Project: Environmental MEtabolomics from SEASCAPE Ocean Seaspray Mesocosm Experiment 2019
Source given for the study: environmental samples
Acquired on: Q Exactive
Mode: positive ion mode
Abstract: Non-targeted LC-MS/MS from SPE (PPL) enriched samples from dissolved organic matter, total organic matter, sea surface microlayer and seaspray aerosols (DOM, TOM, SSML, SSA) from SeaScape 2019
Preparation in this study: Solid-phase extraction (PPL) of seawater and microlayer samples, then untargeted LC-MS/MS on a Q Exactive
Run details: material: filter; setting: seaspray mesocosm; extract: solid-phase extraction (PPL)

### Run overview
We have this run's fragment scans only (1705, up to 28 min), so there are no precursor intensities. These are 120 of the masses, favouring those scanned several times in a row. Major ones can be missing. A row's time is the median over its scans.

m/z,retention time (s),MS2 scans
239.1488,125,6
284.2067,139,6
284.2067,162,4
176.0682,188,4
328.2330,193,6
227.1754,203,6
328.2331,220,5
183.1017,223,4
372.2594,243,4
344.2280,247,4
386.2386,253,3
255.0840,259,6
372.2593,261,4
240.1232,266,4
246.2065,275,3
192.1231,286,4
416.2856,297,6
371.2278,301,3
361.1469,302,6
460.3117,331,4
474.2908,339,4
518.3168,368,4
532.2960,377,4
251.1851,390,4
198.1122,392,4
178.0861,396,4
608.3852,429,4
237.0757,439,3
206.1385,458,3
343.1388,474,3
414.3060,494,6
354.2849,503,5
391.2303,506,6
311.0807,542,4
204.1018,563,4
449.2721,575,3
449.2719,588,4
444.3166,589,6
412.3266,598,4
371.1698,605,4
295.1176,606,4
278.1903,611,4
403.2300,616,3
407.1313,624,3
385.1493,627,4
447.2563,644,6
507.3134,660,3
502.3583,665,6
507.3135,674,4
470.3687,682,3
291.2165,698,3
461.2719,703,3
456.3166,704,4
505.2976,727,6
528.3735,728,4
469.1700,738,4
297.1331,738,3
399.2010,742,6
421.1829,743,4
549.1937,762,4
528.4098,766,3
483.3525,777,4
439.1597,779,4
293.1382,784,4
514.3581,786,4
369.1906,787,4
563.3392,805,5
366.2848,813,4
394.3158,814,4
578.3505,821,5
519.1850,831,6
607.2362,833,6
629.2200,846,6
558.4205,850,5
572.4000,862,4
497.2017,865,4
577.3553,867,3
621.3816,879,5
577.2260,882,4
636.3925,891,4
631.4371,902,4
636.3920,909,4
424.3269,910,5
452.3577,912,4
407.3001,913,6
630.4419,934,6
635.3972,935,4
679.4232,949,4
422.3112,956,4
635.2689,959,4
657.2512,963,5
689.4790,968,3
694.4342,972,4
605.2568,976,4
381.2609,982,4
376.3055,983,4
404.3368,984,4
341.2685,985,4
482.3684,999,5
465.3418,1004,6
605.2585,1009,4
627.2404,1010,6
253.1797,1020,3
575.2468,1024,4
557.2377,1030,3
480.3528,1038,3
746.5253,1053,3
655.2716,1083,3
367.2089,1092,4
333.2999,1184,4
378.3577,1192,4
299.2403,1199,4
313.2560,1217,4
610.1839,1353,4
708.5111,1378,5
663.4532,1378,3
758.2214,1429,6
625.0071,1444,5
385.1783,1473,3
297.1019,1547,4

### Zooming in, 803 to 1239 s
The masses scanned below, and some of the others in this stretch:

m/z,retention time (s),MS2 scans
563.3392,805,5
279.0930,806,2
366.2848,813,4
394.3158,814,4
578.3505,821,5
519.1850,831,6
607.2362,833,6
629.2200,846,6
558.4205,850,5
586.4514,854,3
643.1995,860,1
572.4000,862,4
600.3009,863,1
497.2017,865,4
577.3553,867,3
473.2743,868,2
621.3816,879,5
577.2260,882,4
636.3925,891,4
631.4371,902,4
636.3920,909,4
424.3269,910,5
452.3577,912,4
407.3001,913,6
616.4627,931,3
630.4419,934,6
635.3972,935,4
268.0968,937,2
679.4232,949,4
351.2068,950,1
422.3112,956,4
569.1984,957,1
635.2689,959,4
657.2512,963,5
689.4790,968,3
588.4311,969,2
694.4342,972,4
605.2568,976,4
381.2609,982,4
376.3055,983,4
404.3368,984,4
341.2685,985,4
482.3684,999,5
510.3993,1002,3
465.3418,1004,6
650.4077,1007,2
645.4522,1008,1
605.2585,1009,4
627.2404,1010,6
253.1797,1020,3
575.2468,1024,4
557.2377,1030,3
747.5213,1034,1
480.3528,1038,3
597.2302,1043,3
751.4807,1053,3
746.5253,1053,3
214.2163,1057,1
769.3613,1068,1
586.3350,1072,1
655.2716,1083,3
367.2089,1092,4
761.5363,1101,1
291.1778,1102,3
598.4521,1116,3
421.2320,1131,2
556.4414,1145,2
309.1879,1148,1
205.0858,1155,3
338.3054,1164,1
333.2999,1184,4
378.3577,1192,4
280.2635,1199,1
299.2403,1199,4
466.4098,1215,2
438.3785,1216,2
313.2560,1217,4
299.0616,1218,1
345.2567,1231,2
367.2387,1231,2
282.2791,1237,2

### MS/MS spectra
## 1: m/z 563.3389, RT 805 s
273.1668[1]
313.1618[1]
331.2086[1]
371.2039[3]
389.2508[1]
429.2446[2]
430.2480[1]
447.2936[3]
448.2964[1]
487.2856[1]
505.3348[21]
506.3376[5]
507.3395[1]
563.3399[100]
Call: C26H52NaO11+; most likely C26H52O11 as [M+Na]+. No structure assigned. Confidence 0.81.
Ranked candidates for C26H52O11 [M+Na]+:
CC(O)COC(C)COC(C)COC(C)COC(C)COC(C)COC(C)COC(C)COCC(=O)O (in silico), p=9%
CC(CO)OCC(C)OCC(C)OCC(C)OCC(C)OCC(C)OCC(C)OCC(C)OCC(=O)O (in silico), p=6%
something else, p=85%

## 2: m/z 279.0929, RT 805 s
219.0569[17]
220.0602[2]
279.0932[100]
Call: Tentative composition C18H16OP+. A better scan would help confirm this.

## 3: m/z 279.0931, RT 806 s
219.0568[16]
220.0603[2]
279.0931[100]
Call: Tentative composition C18H16OP+. A better scan would help confirm this.

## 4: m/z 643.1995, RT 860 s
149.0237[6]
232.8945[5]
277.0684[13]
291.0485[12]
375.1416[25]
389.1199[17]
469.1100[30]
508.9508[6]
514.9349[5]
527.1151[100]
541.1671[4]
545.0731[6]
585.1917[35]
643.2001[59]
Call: Peaks explained: 527.1151 C24H24NaO12+, 469.1100 C22H22NaO10+, 389.1199 C18H22NaO8+, 375.1416 C18H24NaO7+. C30H36NaO14+; most likely C30H36O14 as [M+Na]+. No structure assigned. Confidence 0.90.

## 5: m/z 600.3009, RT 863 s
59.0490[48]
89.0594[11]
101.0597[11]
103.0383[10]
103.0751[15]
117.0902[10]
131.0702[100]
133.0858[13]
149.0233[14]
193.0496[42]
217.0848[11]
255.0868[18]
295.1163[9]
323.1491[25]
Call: C29H46NO12+; most likely C29H42O12 as [M+NH4]+. No structure assigned. Confidence 0.78.

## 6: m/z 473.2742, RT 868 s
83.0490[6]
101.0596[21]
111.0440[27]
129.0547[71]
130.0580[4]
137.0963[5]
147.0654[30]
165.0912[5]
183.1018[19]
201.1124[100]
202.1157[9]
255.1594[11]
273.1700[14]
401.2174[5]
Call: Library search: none. Tentative formulas, best first: C24H41O9+ 0.89. Low-mass fragments fit 147.0654 C6H11O4+, 129.0547 C6H9O3+, 111.0440 C6H7O2+, 101.0596 C5H9O2+, 83.0490 C5H7O+.

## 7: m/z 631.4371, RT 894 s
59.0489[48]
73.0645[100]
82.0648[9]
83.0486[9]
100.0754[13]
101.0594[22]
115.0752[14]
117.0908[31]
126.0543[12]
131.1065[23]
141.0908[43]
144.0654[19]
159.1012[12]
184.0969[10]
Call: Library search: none. Tentative formulas, best first: C29H63N2O12+ 0.15. Low-mass fragments fit 141.0908 C8H13O2+, 131.1065 C7H15O2+, 117.0908 C6H13O2+, 73.0645 C4H9O+, 59.0489 C3H7O+.

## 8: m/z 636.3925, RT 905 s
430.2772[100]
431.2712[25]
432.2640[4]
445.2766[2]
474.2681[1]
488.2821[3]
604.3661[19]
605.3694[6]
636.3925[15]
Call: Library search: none. No formula scored well. Precursor loses CH4O to 604.3661.

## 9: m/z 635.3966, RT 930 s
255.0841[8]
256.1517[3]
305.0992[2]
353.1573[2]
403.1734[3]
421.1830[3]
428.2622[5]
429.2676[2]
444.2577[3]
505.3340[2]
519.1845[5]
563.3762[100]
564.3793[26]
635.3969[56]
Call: C30H60NaO12+; most likely C30H60O12 as [M+Na]+. No structure assigned. A better scan would help confirm this. Confidence 0.89.

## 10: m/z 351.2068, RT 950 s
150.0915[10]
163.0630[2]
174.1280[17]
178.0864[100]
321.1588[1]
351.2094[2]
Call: [M+H]+ of C22H26N2O2; a weak lead is c1ccc2c(c1)CC2CCN1CCN(c2cccc3c2OCCO3)CC1 or something close to it. Confidence 0.58.
Ranked candidates for C22H26N2O2 [M+H]+:
c1ccc2c(c1)CC2CCN1CCN(c2cccc3c2OCCO3)CC1, p=46%
COc1ccc(C(=O)CN2CC=C(c3ccc(N(C)C)cc3)CC2)cc1, p=8%
c1ccc2c(c1)CC(CN1CCN(c3cccc4c3OCCO4)CC1)C2, p=7%
c1ccc2c(c1)CC(CN1CCN(c3ccc4c(c3)OCCO4)CC1)C2, p=3%
something else, p=36%

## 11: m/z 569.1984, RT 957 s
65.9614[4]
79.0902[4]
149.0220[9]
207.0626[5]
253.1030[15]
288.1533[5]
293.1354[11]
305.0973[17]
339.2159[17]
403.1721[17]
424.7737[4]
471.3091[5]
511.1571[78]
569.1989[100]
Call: C28H34NaO11+; most likely C28H34O11 as [M+Na]+. No structure assigned. A better scan would help confirm this. Confidence 0.90.

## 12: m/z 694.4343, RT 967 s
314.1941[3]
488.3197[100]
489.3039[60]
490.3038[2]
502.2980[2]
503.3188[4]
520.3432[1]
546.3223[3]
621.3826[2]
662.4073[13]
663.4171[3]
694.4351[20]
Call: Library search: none. Tentative formulas, best first: C32H65NNaO13+ 0.36. Precursor loses CH4O to 662.4073.

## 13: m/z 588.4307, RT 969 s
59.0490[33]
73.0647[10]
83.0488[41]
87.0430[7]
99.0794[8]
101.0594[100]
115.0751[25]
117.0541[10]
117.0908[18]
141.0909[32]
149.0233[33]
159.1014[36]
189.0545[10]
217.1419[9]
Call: Assigned ions: 159.1014 C8H15O3+, 101.0594 C5H9O2+, 83.0488 C5H7O+. Tentative composition C28H62NO11+. Confidence 0.51.

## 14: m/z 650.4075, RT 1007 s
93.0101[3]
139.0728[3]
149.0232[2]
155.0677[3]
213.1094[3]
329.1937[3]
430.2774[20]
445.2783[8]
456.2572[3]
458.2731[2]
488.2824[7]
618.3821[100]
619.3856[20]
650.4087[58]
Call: Tentative composition C30H61NNaO12+. Confidence 0.61.

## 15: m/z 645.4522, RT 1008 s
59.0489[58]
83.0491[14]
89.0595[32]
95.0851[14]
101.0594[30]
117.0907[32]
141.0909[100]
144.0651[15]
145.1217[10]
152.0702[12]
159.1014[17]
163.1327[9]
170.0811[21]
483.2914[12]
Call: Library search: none. Tentative formulas, best first: C30H65N2O12+ 0.12. Low-mass fragments fit 141.0909 C8H13O2+, 117.0907 C6H13O2+, 101.0594 C5H9O2+, 89.0595 C4H9O2+, 59.0489 C3H7O+. Often a marker: 89.0595 (polyethylene glycol unit); isomers are possible.

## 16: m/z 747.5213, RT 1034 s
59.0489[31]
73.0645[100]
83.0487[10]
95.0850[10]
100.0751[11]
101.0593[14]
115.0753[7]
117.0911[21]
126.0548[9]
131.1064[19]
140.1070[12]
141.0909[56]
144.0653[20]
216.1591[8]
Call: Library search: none. No formula scored well. Low-mass fragments fit 144.0653 C6H10NO3+, 141.0909 C8H13O2+, 117.0911 C6H13O2+, 73.0645 C4H9O+, 59.0489 C3H7O+.

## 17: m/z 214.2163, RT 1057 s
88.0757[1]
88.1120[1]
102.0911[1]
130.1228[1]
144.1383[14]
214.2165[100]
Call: Assigned product ions: 144.1383 C8H18NO+, 88.1120 C5H14N+. [M+H]+ of C13H27NO; a weak lead is N-(3-methylbutyl)octanamide, CCCCCCCC(=O)NCCC(C)C or something close to it. Confidence 0.65.

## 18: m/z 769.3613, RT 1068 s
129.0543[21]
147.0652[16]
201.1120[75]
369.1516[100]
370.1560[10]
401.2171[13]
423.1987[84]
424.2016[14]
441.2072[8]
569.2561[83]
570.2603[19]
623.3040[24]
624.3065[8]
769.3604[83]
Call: C36H58NaO16+; most likely C36H58O16 as [M+Na]+. No structure assigned. This ion alone may not settle the call. Confidence 0.74.

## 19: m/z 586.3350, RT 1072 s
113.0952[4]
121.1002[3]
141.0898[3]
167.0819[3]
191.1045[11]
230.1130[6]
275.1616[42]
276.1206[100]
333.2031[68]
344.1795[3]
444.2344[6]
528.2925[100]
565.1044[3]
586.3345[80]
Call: Tentative composition C31H49NNaO8+. Confidence 0.68.

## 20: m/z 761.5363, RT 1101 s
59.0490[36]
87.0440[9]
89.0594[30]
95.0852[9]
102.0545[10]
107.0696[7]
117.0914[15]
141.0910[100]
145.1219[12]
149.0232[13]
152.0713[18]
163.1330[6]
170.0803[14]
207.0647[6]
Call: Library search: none. No formula scored well. Low-mass fragments fit 145.1219 C8H17O2+, 141.0910 C8H13O2+, 117.0914 C6H13O2+, 89.0594 C4H9O2+, 59.0490 C3H7O+. Often a marker: 89.0594 (polyethylene glycol unit); isomers are possible.

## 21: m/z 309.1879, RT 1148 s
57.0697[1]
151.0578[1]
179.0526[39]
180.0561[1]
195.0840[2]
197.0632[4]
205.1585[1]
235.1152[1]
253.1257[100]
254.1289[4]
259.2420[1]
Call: Tentative composition C18H29O2S+. Confidence 0.68.

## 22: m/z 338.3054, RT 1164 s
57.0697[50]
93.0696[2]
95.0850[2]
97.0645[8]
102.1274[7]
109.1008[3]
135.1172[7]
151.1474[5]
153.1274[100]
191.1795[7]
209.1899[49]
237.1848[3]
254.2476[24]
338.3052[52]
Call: Assigned ions: 254.2476 C16H32NO+, 209.1899 C14H25O+, 153.1274 C10H17O+, 102.1274 C6H16N+, 97.0645 C6H9O+, 57.0697 C4H9+. C21H40NO2+; most likely C21H39NO2 as [M+H]+. No structure assigned. Confidence 0.74.

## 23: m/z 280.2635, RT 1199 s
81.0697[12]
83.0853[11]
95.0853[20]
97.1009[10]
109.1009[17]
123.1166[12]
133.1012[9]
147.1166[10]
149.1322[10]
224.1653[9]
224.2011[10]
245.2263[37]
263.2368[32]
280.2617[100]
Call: Fragments: 263.2368 C18H31O+, 245.2263 C18H29+, 109.1009 C8H13+, 95.0853 C7H11+. A weak lead: FA 18:2 amide, C18H33NO, [M+H]+. Confidence 0.70.

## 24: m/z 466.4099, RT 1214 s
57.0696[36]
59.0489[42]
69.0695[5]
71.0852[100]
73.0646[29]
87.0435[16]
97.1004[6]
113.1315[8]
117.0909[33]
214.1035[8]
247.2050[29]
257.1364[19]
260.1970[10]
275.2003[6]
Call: Fragments: 71.0852 C5H11+, 59.0489 C3H7O+. C25H56NO6+; most likely C25H52O6 as [M+NH4]+. No structure assigned. Confidence 0.76.

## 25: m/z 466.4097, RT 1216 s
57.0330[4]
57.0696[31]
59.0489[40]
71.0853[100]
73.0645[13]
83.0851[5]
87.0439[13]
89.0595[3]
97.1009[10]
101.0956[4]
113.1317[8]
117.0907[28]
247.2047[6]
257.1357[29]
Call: C25H56NO6+; most likely C25H52O6 as [M+NH4]+. No structure assigned. Confidence 0.77. Likely class: Organooxygen compounds.

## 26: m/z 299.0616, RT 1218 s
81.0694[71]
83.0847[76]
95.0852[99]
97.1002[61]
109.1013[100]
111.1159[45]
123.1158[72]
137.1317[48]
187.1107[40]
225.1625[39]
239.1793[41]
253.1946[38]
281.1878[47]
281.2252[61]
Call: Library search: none. No formula scored well. Low-mass fragments fit 95.0852 C7H11+, 81.0694 C6H9+.

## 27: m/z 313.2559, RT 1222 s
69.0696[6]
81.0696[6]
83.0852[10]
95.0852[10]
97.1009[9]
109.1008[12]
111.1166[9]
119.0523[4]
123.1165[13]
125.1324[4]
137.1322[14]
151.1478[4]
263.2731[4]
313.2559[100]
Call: Assigned ions: 137.1322 C10H17+, 123.1165 C9H15+, 109.1008 C8H13+, 97.1009 C7H13+, 95.0852 C7H11+, 83.0852 C6H11+. Tentative composition C19H37OS+. Confidence 0.85.

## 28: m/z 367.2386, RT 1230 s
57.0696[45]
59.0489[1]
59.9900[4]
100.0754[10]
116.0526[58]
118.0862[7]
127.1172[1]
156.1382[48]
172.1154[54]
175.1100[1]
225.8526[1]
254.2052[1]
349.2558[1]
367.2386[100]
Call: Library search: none. No formula scored well. Low-mass fragments fit 156.1382 C9H18NO+, 118.0862 C5H12NO2+, 100.0754 C5H10NO+, 57.0696 C4H9+.

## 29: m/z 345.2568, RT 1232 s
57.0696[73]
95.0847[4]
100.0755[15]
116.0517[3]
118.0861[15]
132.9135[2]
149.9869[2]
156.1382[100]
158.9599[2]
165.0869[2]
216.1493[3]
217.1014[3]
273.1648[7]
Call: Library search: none. Tentative formulas, best first: C18H37N2O2S+ 0.13. Low-mass fragments fit 156.1382 C9H18NO+, 118.0861 C5H12NO2+, 100.0755 C5H10NO+, 57.0696 C4H9+.

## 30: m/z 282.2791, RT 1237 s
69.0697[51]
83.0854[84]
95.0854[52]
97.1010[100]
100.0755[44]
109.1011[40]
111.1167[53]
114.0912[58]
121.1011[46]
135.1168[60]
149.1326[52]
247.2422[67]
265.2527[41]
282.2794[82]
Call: A weak lead: FA 18:1 amide, C18H35NO, [M+H]+. Confidence 0.52.

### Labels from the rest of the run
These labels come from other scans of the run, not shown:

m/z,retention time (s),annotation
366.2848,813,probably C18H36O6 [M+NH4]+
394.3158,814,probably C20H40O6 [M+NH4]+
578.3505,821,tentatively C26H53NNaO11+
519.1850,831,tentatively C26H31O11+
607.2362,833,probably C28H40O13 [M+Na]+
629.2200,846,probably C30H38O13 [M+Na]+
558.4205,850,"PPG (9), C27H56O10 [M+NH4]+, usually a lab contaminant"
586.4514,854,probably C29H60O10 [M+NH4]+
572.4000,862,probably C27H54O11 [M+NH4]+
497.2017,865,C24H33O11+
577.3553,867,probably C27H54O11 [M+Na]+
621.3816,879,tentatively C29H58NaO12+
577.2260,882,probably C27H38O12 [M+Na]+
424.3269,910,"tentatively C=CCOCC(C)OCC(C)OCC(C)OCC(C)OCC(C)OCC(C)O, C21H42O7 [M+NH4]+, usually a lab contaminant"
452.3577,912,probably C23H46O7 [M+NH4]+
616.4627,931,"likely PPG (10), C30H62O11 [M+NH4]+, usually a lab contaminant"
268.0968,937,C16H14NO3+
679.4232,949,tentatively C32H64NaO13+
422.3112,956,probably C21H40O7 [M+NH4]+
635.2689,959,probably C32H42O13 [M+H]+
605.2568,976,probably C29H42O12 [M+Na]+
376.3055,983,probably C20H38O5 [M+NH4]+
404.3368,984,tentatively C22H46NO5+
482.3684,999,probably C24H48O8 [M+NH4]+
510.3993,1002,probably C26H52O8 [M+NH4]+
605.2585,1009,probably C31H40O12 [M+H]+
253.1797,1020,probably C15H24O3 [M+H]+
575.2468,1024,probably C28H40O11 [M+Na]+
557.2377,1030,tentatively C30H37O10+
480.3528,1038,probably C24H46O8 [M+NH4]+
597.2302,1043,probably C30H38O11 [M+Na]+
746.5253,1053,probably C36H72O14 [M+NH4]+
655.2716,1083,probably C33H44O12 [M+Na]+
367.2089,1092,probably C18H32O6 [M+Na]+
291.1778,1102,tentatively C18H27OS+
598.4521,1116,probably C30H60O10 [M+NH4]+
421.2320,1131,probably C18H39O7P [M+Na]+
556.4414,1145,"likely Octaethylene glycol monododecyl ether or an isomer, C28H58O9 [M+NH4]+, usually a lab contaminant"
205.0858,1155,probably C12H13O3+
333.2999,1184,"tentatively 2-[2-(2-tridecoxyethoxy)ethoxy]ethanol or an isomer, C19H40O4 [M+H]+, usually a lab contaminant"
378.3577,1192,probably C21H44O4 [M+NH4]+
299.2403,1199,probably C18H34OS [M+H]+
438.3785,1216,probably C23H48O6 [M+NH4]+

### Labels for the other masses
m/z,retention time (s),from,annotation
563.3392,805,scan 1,probably C26H52O11 [M+Na]+
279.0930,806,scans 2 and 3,tentatively C18H16OP+
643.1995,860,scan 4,probably C30H36O14 [M+Na]+
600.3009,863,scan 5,probably C29H42O12 [M+NH4]+
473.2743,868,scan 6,unknown
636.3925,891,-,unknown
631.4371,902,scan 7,unknown
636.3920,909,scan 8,unknown
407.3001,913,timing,"probably [M+H]+ of the molecule that gives 424.3269 (tentatively C=CCOCC(C)OCC(C)OCC(C)OCC(C)OCC(C)OCC(C)O), usually a lab contaminant"
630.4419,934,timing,probably [M+NH4]+ of the molecule that gives 635.3972 (C30H60O12)
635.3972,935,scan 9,probably C30H60O12 [M+Na]+
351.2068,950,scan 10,"tentatively c1ccc2c(c1)CC2CCN1CCN(c2cccc3c2OCCO3)CC1 or an isomer, C22H26N2O2 [M+H]+"
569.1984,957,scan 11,probably C28H34O11 [M+Na]+
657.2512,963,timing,probably [M+Na]+ of the molecule that gives 635.2689 (C32H42O13)
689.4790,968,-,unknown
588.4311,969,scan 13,tentatively C28H62NO11+
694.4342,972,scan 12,unknown
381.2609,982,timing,probably [M+Na]+ of the molecule that gives 376.3055 (C20H38O5)
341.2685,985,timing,probably [M+H-H2O]+ of the molecule that gives 376.3055 (C20H38O5)
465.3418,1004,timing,probably [M+H]+ of the molecule that gives 482.3684 (C24H48O8)
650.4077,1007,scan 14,tentatively C30H61NNaO12+
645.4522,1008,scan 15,unknown
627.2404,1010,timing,probably [M+Na]+ of the molecule that gives 605.2585 (C31H40O12)
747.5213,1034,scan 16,unknown
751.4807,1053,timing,probably [M+Na]+ of the molecule that gives 746.5253 (C36H72O14)
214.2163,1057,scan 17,"tentatively N-(3-methylbutyl)octanamide or an isomer, C13H27NO [M+H]+"
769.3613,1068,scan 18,probably C36H58O16 [M+Na]+
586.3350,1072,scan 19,tentatively C31H49NNaO8+
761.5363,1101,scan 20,unknown
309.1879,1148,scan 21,tentatively C18H29O2S+
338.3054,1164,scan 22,probably C21H39NO2 [M+H]+
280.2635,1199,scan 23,"tentatively FA 18:2 amide, C18H33NO [M+H]+"
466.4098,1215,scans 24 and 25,probably C25H52O6 [M+NH4]+
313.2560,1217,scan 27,tentatively C19H37OS+
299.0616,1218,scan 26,unknown
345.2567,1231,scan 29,unknown
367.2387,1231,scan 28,unknown
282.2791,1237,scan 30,"tentatively FA 18:1 amide, C18H35NO [M+H]+, usually a lab contaminant"

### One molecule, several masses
- At 910 s, 2 masses probably come from one molecule, tentatively C=CCOCC(C)OCC(C)OCC(C)OCC(C)OCC(C)OCC(C)O (C21H42O7), usually a lab contaminant: 424.3269 [M+NH4]+ and 407.3001 [M+H]+.
- At 935 s, 2 masses probably come from one molecule, C30H60O12: 635.3972 [M+Na]+ and 630.4419 [M+NH4]+.
- At 959 s, 2 masses probably come from one molecule, C32H42O13: 635.2689 [M+H]+ and 657.2512 [M+Na]+.
- At 983 s, 3 masses probably come from one molecule, C20H38O5: 376.3055 [M+NH4]+, 381.2609 [M+Na]+ and 341.2685 [M+H-H2O]+.
- At 999 s, 2 masses probably come from one molecule, C24H48O8: 482.3684 [M+NH4]+ and 465.3418 [M+H]+.
- At 1009 s, 2 masses probably come from one molecule, C31H40O12: 605.2585 [M+H]+ and 627.2404 [M+Na]+.
- At 1053 s, 2 masses probably come from one molecule, C36H72O14: 746.5253 [M+NH4]+ and 751.4807 [M+Na]+.